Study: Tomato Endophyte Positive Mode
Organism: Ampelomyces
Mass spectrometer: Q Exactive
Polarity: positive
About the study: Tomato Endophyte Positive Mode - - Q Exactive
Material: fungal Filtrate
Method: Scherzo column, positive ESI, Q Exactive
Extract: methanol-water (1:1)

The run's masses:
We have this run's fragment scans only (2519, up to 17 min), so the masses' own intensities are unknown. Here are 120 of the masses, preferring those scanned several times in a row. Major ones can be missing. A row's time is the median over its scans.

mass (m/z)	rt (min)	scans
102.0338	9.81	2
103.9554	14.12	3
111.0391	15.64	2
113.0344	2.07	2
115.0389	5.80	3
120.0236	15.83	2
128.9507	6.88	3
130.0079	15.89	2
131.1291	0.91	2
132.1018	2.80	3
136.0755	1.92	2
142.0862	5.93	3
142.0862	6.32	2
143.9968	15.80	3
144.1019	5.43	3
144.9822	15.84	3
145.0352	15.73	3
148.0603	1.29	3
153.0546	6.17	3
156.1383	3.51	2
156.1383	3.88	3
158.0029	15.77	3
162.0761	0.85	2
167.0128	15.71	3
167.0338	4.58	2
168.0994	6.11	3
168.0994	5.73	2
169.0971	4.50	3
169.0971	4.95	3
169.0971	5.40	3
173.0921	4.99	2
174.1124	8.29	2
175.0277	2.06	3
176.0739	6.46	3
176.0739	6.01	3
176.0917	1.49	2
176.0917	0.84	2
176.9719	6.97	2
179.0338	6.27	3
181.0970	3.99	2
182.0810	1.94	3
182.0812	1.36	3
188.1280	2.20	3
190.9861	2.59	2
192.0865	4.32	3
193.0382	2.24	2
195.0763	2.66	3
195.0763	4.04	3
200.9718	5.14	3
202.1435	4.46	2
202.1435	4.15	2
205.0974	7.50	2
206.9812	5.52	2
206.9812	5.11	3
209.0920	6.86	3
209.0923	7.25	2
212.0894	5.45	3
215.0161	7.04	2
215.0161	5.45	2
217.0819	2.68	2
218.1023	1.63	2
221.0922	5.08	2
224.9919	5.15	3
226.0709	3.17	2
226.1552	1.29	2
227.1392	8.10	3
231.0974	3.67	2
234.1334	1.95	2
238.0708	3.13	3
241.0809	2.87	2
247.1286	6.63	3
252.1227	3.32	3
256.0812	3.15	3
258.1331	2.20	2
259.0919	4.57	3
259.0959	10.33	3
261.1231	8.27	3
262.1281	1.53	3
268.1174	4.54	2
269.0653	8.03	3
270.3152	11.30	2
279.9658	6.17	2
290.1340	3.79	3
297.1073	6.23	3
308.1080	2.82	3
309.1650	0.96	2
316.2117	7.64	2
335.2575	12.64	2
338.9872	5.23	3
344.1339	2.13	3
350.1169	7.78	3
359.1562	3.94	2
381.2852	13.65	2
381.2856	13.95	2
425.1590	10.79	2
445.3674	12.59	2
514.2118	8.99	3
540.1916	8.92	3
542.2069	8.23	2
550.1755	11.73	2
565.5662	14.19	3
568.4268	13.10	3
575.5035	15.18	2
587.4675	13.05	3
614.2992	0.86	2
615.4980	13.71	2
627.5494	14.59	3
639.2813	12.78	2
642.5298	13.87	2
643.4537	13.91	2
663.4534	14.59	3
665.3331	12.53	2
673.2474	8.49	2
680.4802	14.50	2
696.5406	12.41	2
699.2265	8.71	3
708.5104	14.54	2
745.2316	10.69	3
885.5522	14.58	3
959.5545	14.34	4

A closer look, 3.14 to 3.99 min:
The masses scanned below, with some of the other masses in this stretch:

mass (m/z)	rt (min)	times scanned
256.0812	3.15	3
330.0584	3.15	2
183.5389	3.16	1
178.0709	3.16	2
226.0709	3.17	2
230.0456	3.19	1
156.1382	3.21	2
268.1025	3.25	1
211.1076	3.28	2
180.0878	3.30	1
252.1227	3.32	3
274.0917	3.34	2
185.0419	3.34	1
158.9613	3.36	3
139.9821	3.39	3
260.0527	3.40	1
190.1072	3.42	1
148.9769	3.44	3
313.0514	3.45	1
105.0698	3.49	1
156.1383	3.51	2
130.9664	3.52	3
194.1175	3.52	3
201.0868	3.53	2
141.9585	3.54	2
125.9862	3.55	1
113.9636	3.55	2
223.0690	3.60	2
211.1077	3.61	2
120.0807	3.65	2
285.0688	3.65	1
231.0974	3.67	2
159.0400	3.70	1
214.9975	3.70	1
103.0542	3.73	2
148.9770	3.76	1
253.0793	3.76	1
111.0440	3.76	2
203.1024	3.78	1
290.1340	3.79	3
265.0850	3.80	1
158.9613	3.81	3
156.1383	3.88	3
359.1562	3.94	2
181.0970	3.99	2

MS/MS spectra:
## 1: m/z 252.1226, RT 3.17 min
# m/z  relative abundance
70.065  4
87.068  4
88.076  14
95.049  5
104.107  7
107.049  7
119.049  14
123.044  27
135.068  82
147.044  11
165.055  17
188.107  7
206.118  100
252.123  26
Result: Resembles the [M+H]+ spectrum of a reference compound (CC(CO)NC(Cc1ccc(O)cc1)C(=O)O, m/z 240.1230); the precursor differs by +C. Likely C13H17NO4, observed as [M+H]+. The link is tentative.
Peak assignments:
252.123: C13H18NO4+ (precursor)
206.118: C12H16NO2+
188.107: C12H14NO+
165.055: C9H9O3+
147.044: C9H7O2+
135.068: C8H9NO+•
123.044: C7H7O2+
119.049: C8H7O+
88.076: C4H10NO+

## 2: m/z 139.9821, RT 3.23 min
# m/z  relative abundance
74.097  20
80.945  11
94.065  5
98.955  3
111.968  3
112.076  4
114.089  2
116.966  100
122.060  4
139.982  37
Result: Likely inorganic or metal-containing ion. This scan alone may not settle the call. (p = 0.78)

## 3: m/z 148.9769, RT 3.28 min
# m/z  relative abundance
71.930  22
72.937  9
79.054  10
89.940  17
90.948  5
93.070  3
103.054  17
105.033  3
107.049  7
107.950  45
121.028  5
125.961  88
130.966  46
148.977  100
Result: Reads as iron adduct ion (FeC2H7NO3+). (p = 0.97)

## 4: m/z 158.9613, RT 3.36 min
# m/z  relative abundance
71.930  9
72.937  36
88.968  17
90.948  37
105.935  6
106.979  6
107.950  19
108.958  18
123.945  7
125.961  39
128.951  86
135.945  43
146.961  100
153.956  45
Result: Likely salt cluster ion. (p = 0.80)

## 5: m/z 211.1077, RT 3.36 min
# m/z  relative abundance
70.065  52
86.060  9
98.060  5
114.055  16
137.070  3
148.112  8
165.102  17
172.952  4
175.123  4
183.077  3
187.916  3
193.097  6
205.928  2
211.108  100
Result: [M+H]+ of C10H14N2O3; a weak lead is Cyclic-Pro-hyp, O=C1C2CC(O)CN2C(=O)C2CCCN12 or something close to it. (p = 0.50). Likely class: Carboxylic acids and derivatives.
Peak assignments:
211.108: C10H15N2O3+ (precursor)
193.097: C10H13N2O2+
183.077: C8H11N2O3+
165.102: C9H13N2O+
137.070: C7H9N2O+
114.055: C5H8NO2+
98.060: C5H8NO+
86.060: C4H8NO+
70.065: C4H8N+

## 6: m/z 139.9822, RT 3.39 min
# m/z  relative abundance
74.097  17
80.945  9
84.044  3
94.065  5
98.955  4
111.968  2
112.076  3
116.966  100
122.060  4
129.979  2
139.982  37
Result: Likely inorganic or metal-containing ion. This scan alone may not settle the call. (p = 0.78)

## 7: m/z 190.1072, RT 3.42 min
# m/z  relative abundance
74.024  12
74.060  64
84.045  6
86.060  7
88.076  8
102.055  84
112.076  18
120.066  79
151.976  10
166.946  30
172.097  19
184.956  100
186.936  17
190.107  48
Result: Ion formula C8H16NO4+; adduct and structure open. (p = 1.00). Likely class: Carboxylic acids and derivatives.
Peak assignments:
190.107: C8H16NO4+ (precursor)
172.097: C8H14NO3+
120.066: C4H10NO3+
112.076: C6H10NO+
102.055: C4H8NO2+
88.076: C4H10NO+
86.060: C4H8NO+
84.045: C4H6NO+
74.060: C3H8NO+
74.024: C2H4NO2+

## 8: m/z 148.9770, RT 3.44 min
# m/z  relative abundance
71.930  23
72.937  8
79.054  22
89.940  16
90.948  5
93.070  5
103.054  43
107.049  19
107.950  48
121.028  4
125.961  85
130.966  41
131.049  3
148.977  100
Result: Reads as iron adduct ion (FeC2H7NO3+). (p = 0.97)

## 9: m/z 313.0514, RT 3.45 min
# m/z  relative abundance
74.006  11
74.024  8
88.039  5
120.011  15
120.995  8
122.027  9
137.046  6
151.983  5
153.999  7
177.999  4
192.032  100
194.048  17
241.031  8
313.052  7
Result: Ion C9H17N2O6S2+, likely [M+H]+ of C9H16N2O6S2; structure open. (p = 0.99). Likely class: Carboxylic acids and derivatives.
Peak assignments:
313.052: C9H17N2O6S2+ (precursor)
241.031: C6H13N2O4S2+
194.048: C6H12NO4S+
192.032: C6H10NO4S+
177.999: C5H8NO2S2+
153.999: C3H8NO2S2+
151.983: C3H6NO2S2+
137.046: C5H13S2+
122.027: C3H8NO2S+
120.995: C3H5O3S+
120.011: C3H6NO2S+
88.039: C3H6NO2+
74.024: C2H4NO2+
74.006: C2H4NS+
Possible structures for C9H16N2O6S2 [M+H]+ (probability):
CC(O)C(=O)NC(CSSCC(N)C(=O)O)C(=O)O (in silico): 22%
other: 78%

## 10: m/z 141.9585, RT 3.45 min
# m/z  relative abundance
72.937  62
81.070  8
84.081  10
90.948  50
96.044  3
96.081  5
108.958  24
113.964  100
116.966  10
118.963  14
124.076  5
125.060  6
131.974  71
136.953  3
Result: Likely inorganic or metal-containing ion. (p = 0.80)

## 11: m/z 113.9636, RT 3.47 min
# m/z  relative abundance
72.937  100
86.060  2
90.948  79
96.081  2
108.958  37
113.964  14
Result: Reads as iron adduct ion (FeC2H4NO+). (p = 0.97)

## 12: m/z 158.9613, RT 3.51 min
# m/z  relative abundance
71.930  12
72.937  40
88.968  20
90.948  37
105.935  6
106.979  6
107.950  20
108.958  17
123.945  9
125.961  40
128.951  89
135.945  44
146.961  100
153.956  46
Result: Likely salt cluster ion. (p = 0.80)

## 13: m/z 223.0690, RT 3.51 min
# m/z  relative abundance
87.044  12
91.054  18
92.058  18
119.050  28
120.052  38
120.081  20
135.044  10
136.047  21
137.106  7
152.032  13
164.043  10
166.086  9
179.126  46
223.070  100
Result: Tentative composition C8H12N2NaO4+. (p = 0.50).
Peak assignments:
223.070: C8H12N2NaO4+ (precursor)
152.032: C5H7NNaO3+
135.044: C8H7O2+
120.081: C8H10N+
119.050: C8H7O+
91.054: C7H7+
87.044: C4H7O2+
Possible structures for C8H12N2O4 [M+Na]+ (probability):
3-[(2S,5S)-5-methyl-3,6-dioxopiperazin-2-yl]propanoic acid, CC1NC(=O)C(CCC(=O)O)NC1=O: 24%
other: 76%

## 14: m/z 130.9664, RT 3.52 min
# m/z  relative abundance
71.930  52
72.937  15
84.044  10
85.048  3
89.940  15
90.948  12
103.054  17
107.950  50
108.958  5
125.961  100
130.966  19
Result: Likely inorganic or metal-containing ion. (p = 0.80)

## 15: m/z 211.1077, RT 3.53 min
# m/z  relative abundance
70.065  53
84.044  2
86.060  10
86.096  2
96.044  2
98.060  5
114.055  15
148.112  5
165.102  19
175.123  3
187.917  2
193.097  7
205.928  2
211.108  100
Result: [M+H]+ of C10H14N2O3; a weak lead is Cyclic-Pro-hyp, O=C1C2CC(O)CN2C(=O)C2CCCN12 or something close to it. (p = 0.51). Likely class: Carboxylic acids and derivatives.
Peak assignments:
211.108: C10H15N2O3+ (precursor)
193.097: C10H13N2O2+
165.102: C9H13N2O+
114.055: C5H8NO2+
98.060: C5H8NO+
86.060: C4H8NO+
70.065: C4H8N+

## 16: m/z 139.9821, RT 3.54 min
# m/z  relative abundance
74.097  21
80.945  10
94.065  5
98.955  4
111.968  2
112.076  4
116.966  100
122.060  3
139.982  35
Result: Likely inorganic or metal-containing ion. This scan alone may not settle the call. (p = 0.78)

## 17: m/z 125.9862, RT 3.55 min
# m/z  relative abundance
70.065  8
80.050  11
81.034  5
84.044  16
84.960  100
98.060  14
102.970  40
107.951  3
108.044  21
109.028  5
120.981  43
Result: Reads as calcium adduct ion (CaC3H4NO2+). (p = 0.65)

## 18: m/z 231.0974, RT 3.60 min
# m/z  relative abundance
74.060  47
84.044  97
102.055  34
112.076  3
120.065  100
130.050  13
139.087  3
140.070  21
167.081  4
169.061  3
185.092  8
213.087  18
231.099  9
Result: Ion formula C9H15N2O5+; adduct and structure open. (p = 1.00). Likely class: Carboxylic acids and derivatives.
Peak assignments:
231.099: C9H15N2O5+ (precursor)
213.087: C9H13N2O4+
185.092: C8H13N2O3+
167.081: C8H11N2O2+
140.070: C7H10NO2+
130.050: C5H8NO3+
120.065: C4H10NO3+
102.055: C4H8NO2+
84.044: C4H6NO+
74.060: C3H8NO+
Possible structures (probability):
CC(O)C(NC(=O)C1CCC(=O)N1)C(=O)O as [M+H]+: 25%
Glu-Thr, CC(O)C(NC(=O)C(N)CCC(=O)O)C(=O)O as [M+H-H2O]+: 20%
gamma-glutamylthreonine, CC(O)C(NC(=O)CCC(N)C(=O)O)C(=O)O as [M+H-H2O]+: 4%
other: 51%

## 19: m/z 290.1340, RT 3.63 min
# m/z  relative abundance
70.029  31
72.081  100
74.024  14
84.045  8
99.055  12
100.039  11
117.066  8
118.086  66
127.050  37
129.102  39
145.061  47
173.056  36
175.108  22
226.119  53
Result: Ion C11H20N3O6+, likely [M+H]+ of C11H19N3O6; structure open. (p = 0.99).
Peak assignments:
226.119: C10H16N3O3+
175.108: C7H15N2O3+
173.056: C6H9N2O4+
145.061: C5H9N2O3+
129.102: C6H13N2O+
127.050: C5H7N2O2+
118.086: C5H12NO2+
117.066: C4H9N2O2+
100.039: C4H6NO2+
99.055: C4H7N2O+
84.045: C4H6NO+
74.024: C2H4NO2+
72.081: C4H10N+
70.029: C3H4NO+
Possible structures for C11H19N3O6 [M+H]+ (probability):
Asp-Gly-Val, CC(C)C(NC(=O)CNC(=O)C(N)CC(=O)O)C(=O)O: 14%
CC(C)C(NC(=O)CNC(=O)CC(N)C(=O)O)C(=O)O (in silico): 4%
other: 82%

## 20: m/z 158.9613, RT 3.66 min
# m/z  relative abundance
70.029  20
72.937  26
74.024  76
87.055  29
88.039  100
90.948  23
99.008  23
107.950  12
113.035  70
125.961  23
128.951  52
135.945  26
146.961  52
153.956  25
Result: Likely salt cluster ion. This scan alone may not settle the call. (p = 0.78)

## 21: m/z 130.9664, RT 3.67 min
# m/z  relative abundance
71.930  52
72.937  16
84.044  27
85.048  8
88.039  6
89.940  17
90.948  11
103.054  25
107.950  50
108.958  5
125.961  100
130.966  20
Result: Likely inorganic or metal-containing ion. (p = 0.80)

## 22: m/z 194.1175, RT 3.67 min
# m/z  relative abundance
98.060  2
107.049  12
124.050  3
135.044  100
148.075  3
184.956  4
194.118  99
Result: [M]+ of C11H16NO2; a weak lead is (4-carboxyphenyl)methyl-trimethylazanium, C[N+](C)(C)Cc1ccc(C(=O)O)cc1 or something close to it. (p = 0.51).
Peak assignments:
194.118: C11H16NO2+ (precursor)
135.044: C8H7O2+
107.049: C7H7O+
Possible structures for C11H16NO2 [M]+ (probability):
(4-carboxyphenyl)methyl-trimethylazanium, C[N+](C)(C)Cc1ccc(C(=O)O)cc1: 33%
(3-carboxyphenyl)methyl-trimethylazanium, C[N+](C)(C)Cc1cccc(C(=O)O)c1: 6%
other: 61%

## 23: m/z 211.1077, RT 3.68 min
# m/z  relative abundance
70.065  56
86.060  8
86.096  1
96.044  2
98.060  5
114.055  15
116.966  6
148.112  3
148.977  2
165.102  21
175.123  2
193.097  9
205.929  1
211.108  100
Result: [M+H]+ of C10H14N2O3; a weak lead is Cyclic-Pro-hyp, O=C1C2CC(O)CN2C(=O)C2CCCN12 or something close to it. (p = 0.51). Likely class: Carboxylic acids and derivatives.
Peak assignments:
211.108: C10H15N2O3+ (precursor)
193.097: C10H13N2O2+
165.102: C9H13N2O+
114.055: C5H8NO2+
98.060: C5H8NO+
86.060: C4H8NO+
70.065: C4H8N+

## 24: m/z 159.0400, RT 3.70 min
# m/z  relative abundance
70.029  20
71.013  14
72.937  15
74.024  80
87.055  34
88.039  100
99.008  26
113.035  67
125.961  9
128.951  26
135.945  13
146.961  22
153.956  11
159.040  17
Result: Level 3: C5H6N2O4 | [M+H]+ | Dihydroorotic acid or isomer | O=C1CC(C(=O)O)NC(=O)N1. Compound class: Carboxylic acids and derivatives.
Peak assignments:
159.040: C5H7N2O4+ (precursor)
113.035: C4H5N2O2+
99.008: C4H3O3+
88.039: C3H6NO2+
87.055: C3H7N2O+
74.024: C2H4NO2+
71.013: C3H3O2+
70.029: C3H4NO+

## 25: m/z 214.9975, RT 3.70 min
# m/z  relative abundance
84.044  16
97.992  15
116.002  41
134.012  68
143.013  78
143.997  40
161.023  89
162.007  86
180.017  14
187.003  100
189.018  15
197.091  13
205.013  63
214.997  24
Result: Mass differences fit CO to 187.003.

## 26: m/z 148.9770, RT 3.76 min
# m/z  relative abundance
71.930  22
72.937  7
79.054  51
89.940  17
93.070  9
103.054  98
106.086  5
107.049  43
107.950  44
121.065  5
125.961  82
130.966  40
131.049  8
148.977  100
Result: Reads as iron adduct ion (FeC2H7NO3+). (p = 0.97)

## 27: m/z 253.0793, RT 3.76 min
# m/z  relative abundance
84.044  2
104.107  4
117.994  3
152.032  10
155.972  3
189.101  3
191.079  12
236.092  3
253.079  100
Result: Tentative composition C9H14N2NaO5+. (p = 0.65). Likely class: Carboxylic acids and derivatives.
Peak assignments:
253.079: C9H14N2NaO5+ (precursor)
191.079: C8H12N2NaO2+
152.032: C5H7NNaO3+
84.044: C4H6NO+

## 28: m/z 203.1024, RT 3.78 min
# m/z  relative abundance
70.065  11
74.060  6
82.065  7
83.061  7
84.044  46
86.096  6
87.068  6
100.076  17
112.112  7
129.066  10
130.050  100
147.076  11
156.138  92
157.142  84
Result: Ion formula C8H15N2O4+; adduct and structure open. (p = 0.93). Likely class: Carboxylic acids and derivatives.
Peak assignments:
147.076: C5H11N2O3+
130.050: C5H8NO3+
129.066: C5H9N2O2+
112.112: C7H14N+
100.076: C5H10NO+
86.096: C5H12N+
84.044: C4H6NO+
83.061: C4H7N2+
82.065: C5H8N+
74.060: C3H8NO+
70.065: C4H8N+

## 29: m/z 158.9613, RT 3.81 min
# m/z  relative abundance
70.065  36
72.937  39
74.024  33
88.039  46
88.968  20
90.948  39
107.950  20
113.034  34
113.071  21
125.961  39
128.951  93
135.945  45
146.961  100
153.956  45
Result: Likely salt cluster ion. (p = 0.80)

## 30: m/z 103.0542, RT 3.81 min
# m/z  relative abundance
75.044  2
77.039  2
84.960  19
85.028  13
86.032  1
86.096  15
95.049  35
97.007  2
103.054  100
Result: Small ions: 77.039 C6H5+.

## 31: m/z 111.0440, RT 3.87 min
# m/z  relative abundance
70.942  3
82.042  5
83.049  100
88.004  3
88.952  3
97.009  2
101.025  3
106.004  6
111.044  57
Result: Ion C6H7O2+, likely [M+H]+ of C6H6O2; structure open. (p = 0.82).
Peak assignments:
111.044: C6H7O2+ (precursor)
83.049: C5H7O+
Possible structures for C6H6O2 [M+H]+ (probability):
Hydroquinone, Oc1ccc(O)cc1: 9%
Resorcinol, Oc1cccc(O)c1: 6%
Catechol, Oc1ccccc1O: 6%
5-Methylfurfural, Cc1ccc(C=O)o1: 4%
other: 75%

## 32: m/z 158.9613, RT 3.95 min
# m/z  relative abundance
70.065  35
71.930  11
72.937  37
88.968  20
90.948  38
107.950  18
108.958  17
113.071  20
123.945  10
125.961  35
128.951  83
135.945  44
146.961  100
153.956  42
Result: Likely salt cluster ion. (p = 0.80)

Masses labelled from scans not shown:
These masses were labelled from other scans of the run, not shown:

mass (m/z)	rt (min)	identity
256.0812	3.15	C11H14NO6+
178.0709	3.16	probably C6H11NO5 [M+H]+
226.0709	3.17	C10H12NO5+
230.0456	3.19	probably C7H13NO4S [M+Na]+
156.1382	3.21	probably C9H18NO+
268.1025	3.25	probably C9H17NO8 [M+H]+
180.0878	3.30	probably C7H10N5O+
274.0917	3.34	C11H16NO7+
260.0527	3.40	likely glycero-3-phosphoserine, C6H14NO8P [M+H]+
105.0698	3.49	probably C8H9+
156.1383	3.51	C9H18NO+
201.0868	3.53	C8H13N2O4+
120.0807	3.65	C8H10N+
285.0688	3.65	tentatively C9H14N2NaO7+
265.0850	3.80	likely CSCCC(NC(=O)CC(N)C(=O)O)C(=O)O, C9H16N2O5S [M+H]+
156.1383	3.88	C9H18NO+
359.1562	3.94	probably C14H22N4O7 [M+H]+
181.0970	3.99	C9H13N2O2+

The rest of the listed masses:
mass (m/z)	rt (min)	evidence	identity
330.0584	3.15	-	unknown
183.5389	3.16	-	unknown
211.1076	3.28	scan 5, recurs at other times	tentatively Cyclic-Pro-hyp or an isomer, C10H14N2O3 [M+H]+ (perhaps background, or a peak's tail)
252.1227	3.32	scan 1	probably C13H17NO4 [M+H]+
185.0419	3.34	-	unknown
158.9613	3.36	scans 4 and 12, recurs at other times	probably a salt cluster ion (perhaps background, or a peak's tail)
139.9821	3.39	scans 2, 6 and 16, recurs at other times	probably an inorganic or metal-containing ion (perhaps background, or a peak's tail)
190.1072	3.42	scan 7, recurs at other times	C8H16NO4+ (perhaps background, or a peak's tail)
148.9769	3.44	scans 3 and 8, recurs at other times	probably an iron adduct ion (perhaps background, or a peak's tail)
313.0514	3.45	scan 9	probably C9H16N2O6S2 [M+H]+
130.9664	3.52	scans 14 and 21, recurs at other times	probably an inorganic or metal-containing ion (perhaps background, or a peak's tail)
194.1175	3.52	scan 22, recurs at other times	tentatively (4-carboxyphenyl)methyl-trimethylazanium or an isomer, C11H16NO2 [M]+, usually a lab contaminant (perhaps background, or a peak's tail)
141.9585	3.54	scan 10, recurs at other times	probably an inorganic or metal-containing ion (perhaps background, or a peak's tail)
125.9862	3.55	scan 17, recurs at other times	probably a calcium adduct ion (perhaps background, or a peak's tail)
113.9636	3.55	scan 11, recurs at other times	probably an iron adduct ion (perhaps background, or a peak's tail)
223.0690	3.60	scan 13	tentatively C8H12N2NaO4+
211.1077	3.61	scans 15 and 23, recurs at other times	tentatively Cyclic-Pro-hyp or an isomer, C10H14N2O3 [M+H]+ (perhaps background, or a peak's tail)
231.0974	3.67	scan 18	C9H15N2O5+
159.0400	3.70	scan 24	tentatively Dihydroorotic acid or an isomer, C5H6N2O4 [M+H]+
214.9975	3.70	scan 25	unknown
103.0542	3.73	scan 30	unknown
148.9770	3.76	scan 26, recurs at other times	probably an iron adduct ion (perhaps background, or a peak's tail)
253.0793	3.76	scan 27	tentatively C9H14N2NaO5+
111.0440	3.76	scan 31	probably C6H6O2 [M+H]+
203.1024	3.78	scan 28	C8H15N2O4+
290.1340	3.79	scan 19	probably C11H19N3O6 [M+H]+
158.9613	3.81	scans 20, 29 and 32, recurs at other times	probably a salt cluster ion (perhaps background, or a peak's tail)